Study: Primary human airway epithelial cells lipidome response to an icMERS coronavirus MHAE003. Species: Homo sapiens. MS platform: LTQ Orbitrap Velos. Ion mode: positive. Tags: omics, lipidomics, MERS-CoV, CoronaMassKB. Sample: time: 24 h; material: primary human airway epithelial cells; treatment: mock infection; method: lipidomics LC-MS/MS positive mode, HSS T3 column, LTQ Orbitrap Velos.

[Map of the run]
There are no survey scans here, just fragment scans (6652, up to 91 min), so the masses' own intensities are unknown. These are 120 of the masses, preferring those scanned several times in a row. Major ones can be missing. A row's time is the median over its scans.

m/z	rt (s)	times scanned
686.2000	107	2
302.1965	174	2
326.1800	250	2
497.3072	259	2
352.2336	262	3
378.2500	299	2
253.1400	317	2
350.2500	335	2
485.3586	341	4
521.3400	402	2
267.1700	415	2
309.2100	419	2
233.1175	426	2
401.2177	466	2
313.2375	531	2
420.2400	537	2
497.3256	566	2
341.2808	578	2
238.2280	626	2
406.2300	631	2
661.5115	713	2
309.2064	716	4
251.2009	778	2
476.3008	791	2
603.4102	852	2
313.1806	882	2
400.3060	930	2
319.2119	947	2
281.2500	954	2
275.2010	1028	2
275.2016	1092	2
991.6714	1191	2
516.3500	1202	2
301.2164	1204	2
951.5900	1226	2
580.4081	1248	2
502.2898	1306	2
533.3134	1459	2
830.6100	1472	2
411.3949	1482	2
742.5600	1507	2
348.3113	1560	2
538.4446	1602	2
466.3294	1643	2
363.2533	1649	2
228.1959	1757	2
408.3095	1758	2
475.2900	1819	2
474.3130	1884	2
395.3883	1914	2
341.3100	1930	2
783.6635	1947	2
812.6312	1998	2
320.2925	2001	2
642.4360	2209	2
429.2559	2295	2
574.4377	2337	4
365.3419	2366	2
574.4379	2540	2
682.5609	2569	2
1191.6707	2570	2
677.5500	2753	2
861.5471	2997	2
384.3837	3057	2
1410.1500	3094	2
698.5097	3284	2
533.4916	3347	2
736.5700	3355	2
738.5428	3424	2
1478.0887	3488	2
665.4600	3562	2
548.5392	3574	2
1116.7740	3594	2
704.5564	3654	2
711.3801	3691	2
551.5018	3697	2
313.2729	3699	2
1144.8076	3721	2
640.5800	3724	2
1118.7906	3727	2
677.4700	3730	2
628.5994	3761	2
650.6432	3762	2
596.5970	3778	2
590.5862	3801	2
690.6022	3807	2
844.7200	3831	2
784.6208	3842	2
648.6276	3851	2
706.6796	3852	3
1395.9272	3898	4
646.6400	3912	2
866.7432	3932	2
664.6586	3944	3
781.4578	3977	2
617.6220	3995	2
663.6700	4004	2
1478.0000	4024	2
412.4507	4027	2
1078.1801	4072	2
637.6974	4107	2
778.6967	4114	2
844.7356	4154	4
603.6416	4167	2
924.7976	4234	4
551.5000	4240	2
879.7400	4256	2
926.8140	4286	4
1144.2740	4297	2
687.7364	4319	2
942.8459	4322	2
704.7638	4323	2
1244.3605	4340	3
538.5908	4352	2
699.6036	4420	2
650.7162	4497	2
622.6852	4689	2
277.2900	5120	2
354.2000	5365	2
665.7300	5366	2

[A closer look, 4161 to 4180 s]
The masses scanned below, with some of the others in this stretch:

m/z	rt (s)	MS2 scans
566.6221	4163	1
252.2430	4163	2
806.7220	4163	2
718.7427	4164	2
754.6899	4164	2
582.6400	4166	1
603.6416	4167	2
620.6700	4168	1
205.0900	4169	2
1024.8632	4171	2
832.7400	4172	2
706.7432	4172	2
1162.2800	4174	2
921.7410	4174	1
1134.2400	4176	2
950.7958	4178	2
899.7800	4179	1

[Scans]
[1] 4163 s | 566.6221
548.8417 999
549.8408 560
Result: Reads as inorganic or metal-containing ion. This scan alone may not settle the call. (p = 0.65)

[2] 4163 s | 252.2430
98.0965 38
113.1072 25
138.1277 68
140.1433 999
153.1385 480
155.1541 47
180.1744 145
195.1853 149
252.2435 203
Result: C15H30N3+; most likely C15H29N3 as [M+H]+. No structure assigned. (p = 0.98).
Peak assignments:
  252.2435: C15H30N3+ (precursor)
  195.1853: C12H23N2+
  180.1744: C12H22N+
  155.1541: C9H19N2+
  153.1385: C9H17N2+
  140.1433: C9H18N+
  138.1277: C9H16N+

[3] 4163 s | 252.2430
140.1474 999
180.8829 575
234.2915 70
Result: Composition C15H30N3+; not identified further. This scan alone may not settle the call. Some main peaks are unassigned, so the spectrum may be mixed.

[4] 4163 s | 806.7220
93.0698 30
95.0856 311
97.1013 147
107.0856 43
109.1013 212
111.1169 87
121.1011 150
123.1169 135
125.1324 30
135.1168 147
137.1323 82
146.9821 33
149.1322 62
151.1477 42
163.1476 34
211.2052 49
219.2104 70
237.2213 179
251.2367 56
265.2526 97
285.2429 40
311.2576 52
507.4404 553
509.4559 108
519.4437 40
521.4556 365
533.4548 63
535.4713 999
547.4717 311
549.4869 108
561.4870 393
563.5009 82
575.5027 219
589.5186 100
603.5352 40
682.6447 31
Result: Lipid: TG 47:2 (C50H92O6, [M+NH4]+).
Peak assignments:
  603.5352: C39H71O4+
  589.5186: C38H69O4+
  575.5027: C37H67O4+
  563.5009: C36H67O4+
  561.4870: C36H65O4+
  549.4869: C35H65O4+
  547.4717: C35H63O4+
  535.4713: C34H63O4+
  533.4548: C34H61O4+
  521.4556: C33H61O4+
  519.4437: C33H59O4+
  509.4559: C32H61O4+
  507.4404: C32H59O4+
  311.2576: C19H35O3+
  265.2526: C18H33O+
  251.2367: C17H31O+
  237.2213: C16H29O+
  219.2104: C16H27+
  211.2052: C14H27O+
  151.1477: C11H19+
  149.1322: C11H17+
  137.1323: C10H17+
  135.1168: C10H15+
  123.1169: C9H15+
  121.1011: C9H13+
  111.1169: C8H15+
  109.1013: C8H13+
  107.0856: C8H11+
  97.1013: C7H13+
  95.0856: C7H11+

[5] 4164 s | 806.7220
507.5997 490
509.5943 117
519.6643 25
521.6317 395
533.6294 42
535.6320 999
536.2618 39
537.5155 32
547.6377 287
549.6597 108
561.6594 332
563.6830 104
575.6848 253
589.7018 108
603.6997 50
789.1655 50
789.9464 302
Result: Composition C50H96NO6+; not identified further. This scan alone may not settle the call.

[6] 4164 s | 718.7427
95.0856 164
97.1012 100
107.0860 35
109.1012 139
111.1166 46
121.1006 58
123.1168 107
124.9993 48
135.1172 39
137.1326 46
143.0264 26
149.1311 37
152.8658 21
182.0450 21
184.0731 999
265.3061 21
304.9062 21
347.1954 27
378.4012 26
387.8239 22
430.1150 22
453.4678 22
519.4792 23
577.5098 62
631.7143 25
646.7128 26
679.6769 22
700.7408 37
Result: By mass alone: 123.1168 C9H15+, 109.1012 C8H13+, 97.1012 C7H13+, 95.0856 C7H11+.

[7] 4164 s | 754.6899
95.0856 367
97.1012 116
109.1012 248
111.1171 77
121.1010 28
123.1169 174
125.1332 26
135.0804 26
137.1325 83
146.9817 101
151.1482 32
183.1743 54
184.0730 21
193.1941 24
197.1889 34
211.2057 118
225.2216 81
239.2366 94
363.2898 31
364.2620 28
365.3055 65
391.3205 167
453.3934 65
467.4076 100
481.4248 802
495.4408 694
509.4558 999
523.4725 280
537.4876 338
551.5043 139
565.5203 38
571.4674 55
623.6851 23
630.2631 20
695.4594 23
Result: [M+NH4]+ of TG 43:0, C46H88O6 (rule-based lipid annotation).
Peak assignments:
  551.5043: C35H67O4+
  537.4876: C34H65O4+
  523.4725: C33H63O4+
  509.4558: C32H61O4+
  495.4408: C31H59O4+
  481.4248: C30H57O4+
  467.4076: C29H55O4+
  453.3934: C28H53O4+
  391.3205: C25H43O3+
  365.3055: C23H41O3+
  239.2366: C16H31O+
  225.2216: C15H29O+
  211.2057: C14H27O+
  183.1743: C12H23O+
  137.1325: C10H17+
  123.1169: C9H15+
  111.1171: C8H15+
  109.1012: C8H13+
  97.1012: C7H13+
  95.0856: C7H11+

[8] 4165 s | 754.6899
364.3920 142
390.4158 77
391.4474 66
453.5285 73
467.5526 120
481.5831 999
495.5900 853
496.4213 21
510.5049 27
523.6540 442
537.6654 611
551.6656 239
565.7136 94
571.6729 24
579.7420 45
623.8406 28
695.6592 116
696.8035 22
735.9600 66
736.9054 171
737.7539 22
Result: Best ion formula, uncertain: C46H92NO6+.

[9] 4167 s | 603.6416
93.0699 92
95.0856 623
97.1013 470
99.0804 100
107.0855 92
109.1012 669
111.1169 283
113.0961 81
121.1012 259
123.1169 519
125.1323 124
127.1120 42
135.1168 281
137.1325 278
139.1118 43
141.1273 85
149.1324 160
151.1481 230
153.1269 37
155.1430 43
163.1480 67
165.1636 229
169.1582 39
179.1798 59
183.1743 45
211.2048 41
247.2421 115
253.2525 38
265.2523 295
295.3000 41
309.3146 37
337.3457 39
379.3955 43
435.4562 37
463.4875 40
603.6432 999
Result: Best ion formula, uncertain: C42H83O+. This scan alone may not settle the call. (p = 0.70).
Peak assignments:
  603.6432: C42H83O+ (precursor)
  463.4875: C32H63O+
  435.4562: C30H59O+
  379.3955: C26H51O+
  337.3457: C23H45O+
  309.3146: C21H41O+
  295.3000: C20H39O+
  265.2523: C18H33O+
  253.2525: C17H33O+
  247.2421: C18H31+
  211.2048: C14H27O+
  183.1743: C12H23O+
  179.1798: C13H23+
  169.1582: C11H21O+
  165.1636: C12H21+
  163.1480: C12H19+
  155.1430: C10H19O+
  153.1269: C10H17O+
  151.1481: C11H19+
  149.1324: C11H17+
  141.1273: C9H17O+
  139.1118: C9H15O+
  137.1325: C10H17+
  135.1168: C10H15+
  127.1120: C8H15O+
  125.1323: C9H17+
  123.1169: C9H15+
  121.1012: C9H13+
  113.0961: C7H13O+
  111.1169: C8H15+
  109.1012: C8H13+
  107.0855: C8H11+
  99.0804: C6H11O+
  97.1013: C7H13+
  95.0856: C7H11+
  93.0699: C7H9+

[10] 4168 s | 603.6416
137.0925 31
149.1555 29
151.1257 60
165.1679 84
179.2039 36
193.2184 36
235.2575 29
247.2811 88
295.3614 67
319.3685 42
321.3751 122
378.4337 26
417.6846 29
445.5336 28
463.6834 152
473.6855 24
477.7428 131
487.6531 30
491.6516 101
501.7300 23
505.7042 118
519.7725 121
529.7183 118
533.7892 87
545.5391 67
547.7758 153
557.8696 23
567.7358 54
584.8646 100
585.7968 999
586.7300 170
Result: Best ion formula, uncertain: C42H83O+. This scan alone may not settle the call.

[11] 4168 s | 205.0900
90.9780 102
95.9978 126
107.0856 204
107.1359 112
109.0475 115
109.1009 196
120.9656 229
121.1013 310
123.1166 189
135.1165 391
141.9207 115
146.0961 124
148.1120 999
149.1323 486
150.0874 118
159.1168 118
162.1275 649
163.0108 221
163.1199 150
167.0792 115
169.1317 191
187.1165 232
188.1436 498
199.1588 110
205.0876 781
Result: By mass alone: 159.1168 C12H15+, 146.0961 C10H12N+, 123.1166 C9H15+, 109.1009 C8H13+.

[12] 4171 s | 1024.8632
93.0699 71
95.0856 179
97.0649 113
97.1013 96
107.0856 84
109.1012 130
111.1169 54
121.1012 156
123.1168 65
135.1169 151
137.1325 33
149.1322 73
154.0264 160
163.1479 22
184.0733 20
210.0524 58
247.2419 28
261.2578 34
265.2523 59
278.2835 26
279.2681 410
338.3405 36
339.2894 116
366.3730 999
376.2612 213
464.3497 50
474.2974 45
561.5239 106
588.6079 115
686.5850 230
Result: By mass alone: 149.1322 C11H17+, 135.1169 C10H15+, 123.1168 C9H15+, 121.1012 C9H13+, 111.1169 C8H15+, 109.1012 C8H13+, 107.0856 C8H11+, 97.1013 C7H13+, 95.0856 C7H11+, 93.0699 C7H9+.

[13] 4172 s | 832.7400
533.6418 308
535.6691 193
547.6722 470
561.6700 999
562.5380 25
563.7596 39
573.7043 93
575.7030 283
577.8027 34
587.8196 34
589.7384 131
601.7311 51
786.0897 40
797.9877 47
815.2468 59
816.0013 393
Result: Best ion formula, uncertain: C52H98NO6+. This scan alone may not settle the call.

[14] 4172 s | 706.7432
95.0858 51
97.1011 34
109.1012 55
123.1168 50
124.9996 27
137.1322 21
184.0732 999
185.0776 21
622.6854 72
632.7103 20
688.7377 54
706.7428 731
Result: By mass alone: 123.1168 C9H15+, 109.1012 C8H13+, 95.0858 C7H11+.

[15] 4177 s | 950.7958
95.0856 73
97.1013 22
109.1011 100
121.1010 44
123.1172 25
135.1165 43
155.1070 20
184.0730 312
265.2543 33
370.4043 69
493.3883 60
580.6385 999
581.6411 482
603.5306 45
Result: By mass alone: 109.1011 C8H13+, 95.0856 C7H11+.

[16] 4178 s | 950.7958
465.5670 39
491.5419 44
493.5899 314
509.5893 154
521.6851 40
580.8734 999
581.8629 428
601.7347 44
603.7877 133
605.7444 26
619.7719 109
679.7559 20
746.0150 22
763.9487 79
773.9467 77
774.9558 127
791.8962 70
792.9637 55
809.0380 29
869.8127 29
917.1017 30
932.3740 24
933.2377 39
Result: Best ion formula, uncertain: C57H108NO9+. This scan alone may not settle the call. Some main peaks are unassigned, so the spectrum may be mixed.

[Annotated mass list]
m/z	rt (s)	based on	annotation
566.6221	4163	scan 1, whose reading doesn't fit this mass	unknown
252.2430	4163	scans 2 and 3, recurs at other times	probably C15H29N3 [M+H]+ (perhaps background, or a peak's tail)
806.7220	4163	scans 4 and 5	TG 47:2, C50H92O6 [M+NH4]+
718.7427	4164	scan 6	unknown
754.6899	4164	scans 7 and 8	TG 43:0, C46H88O6 [M+NH4]+
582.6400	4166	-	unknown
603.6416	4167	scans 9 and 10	tentatively C42H83O+
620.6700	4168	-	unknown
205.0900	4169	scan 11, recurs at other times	unknown (perhaps background, or a peak's tail)
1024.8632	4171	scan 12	unknown
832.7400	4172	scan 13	tentatively C52H98NO6+
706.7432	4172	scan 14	unknown
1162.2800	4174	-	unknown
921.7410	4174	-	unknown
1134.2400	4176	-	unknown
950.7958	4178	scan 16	tentatively C57H108NO9+ (the spectrum may be mixed)
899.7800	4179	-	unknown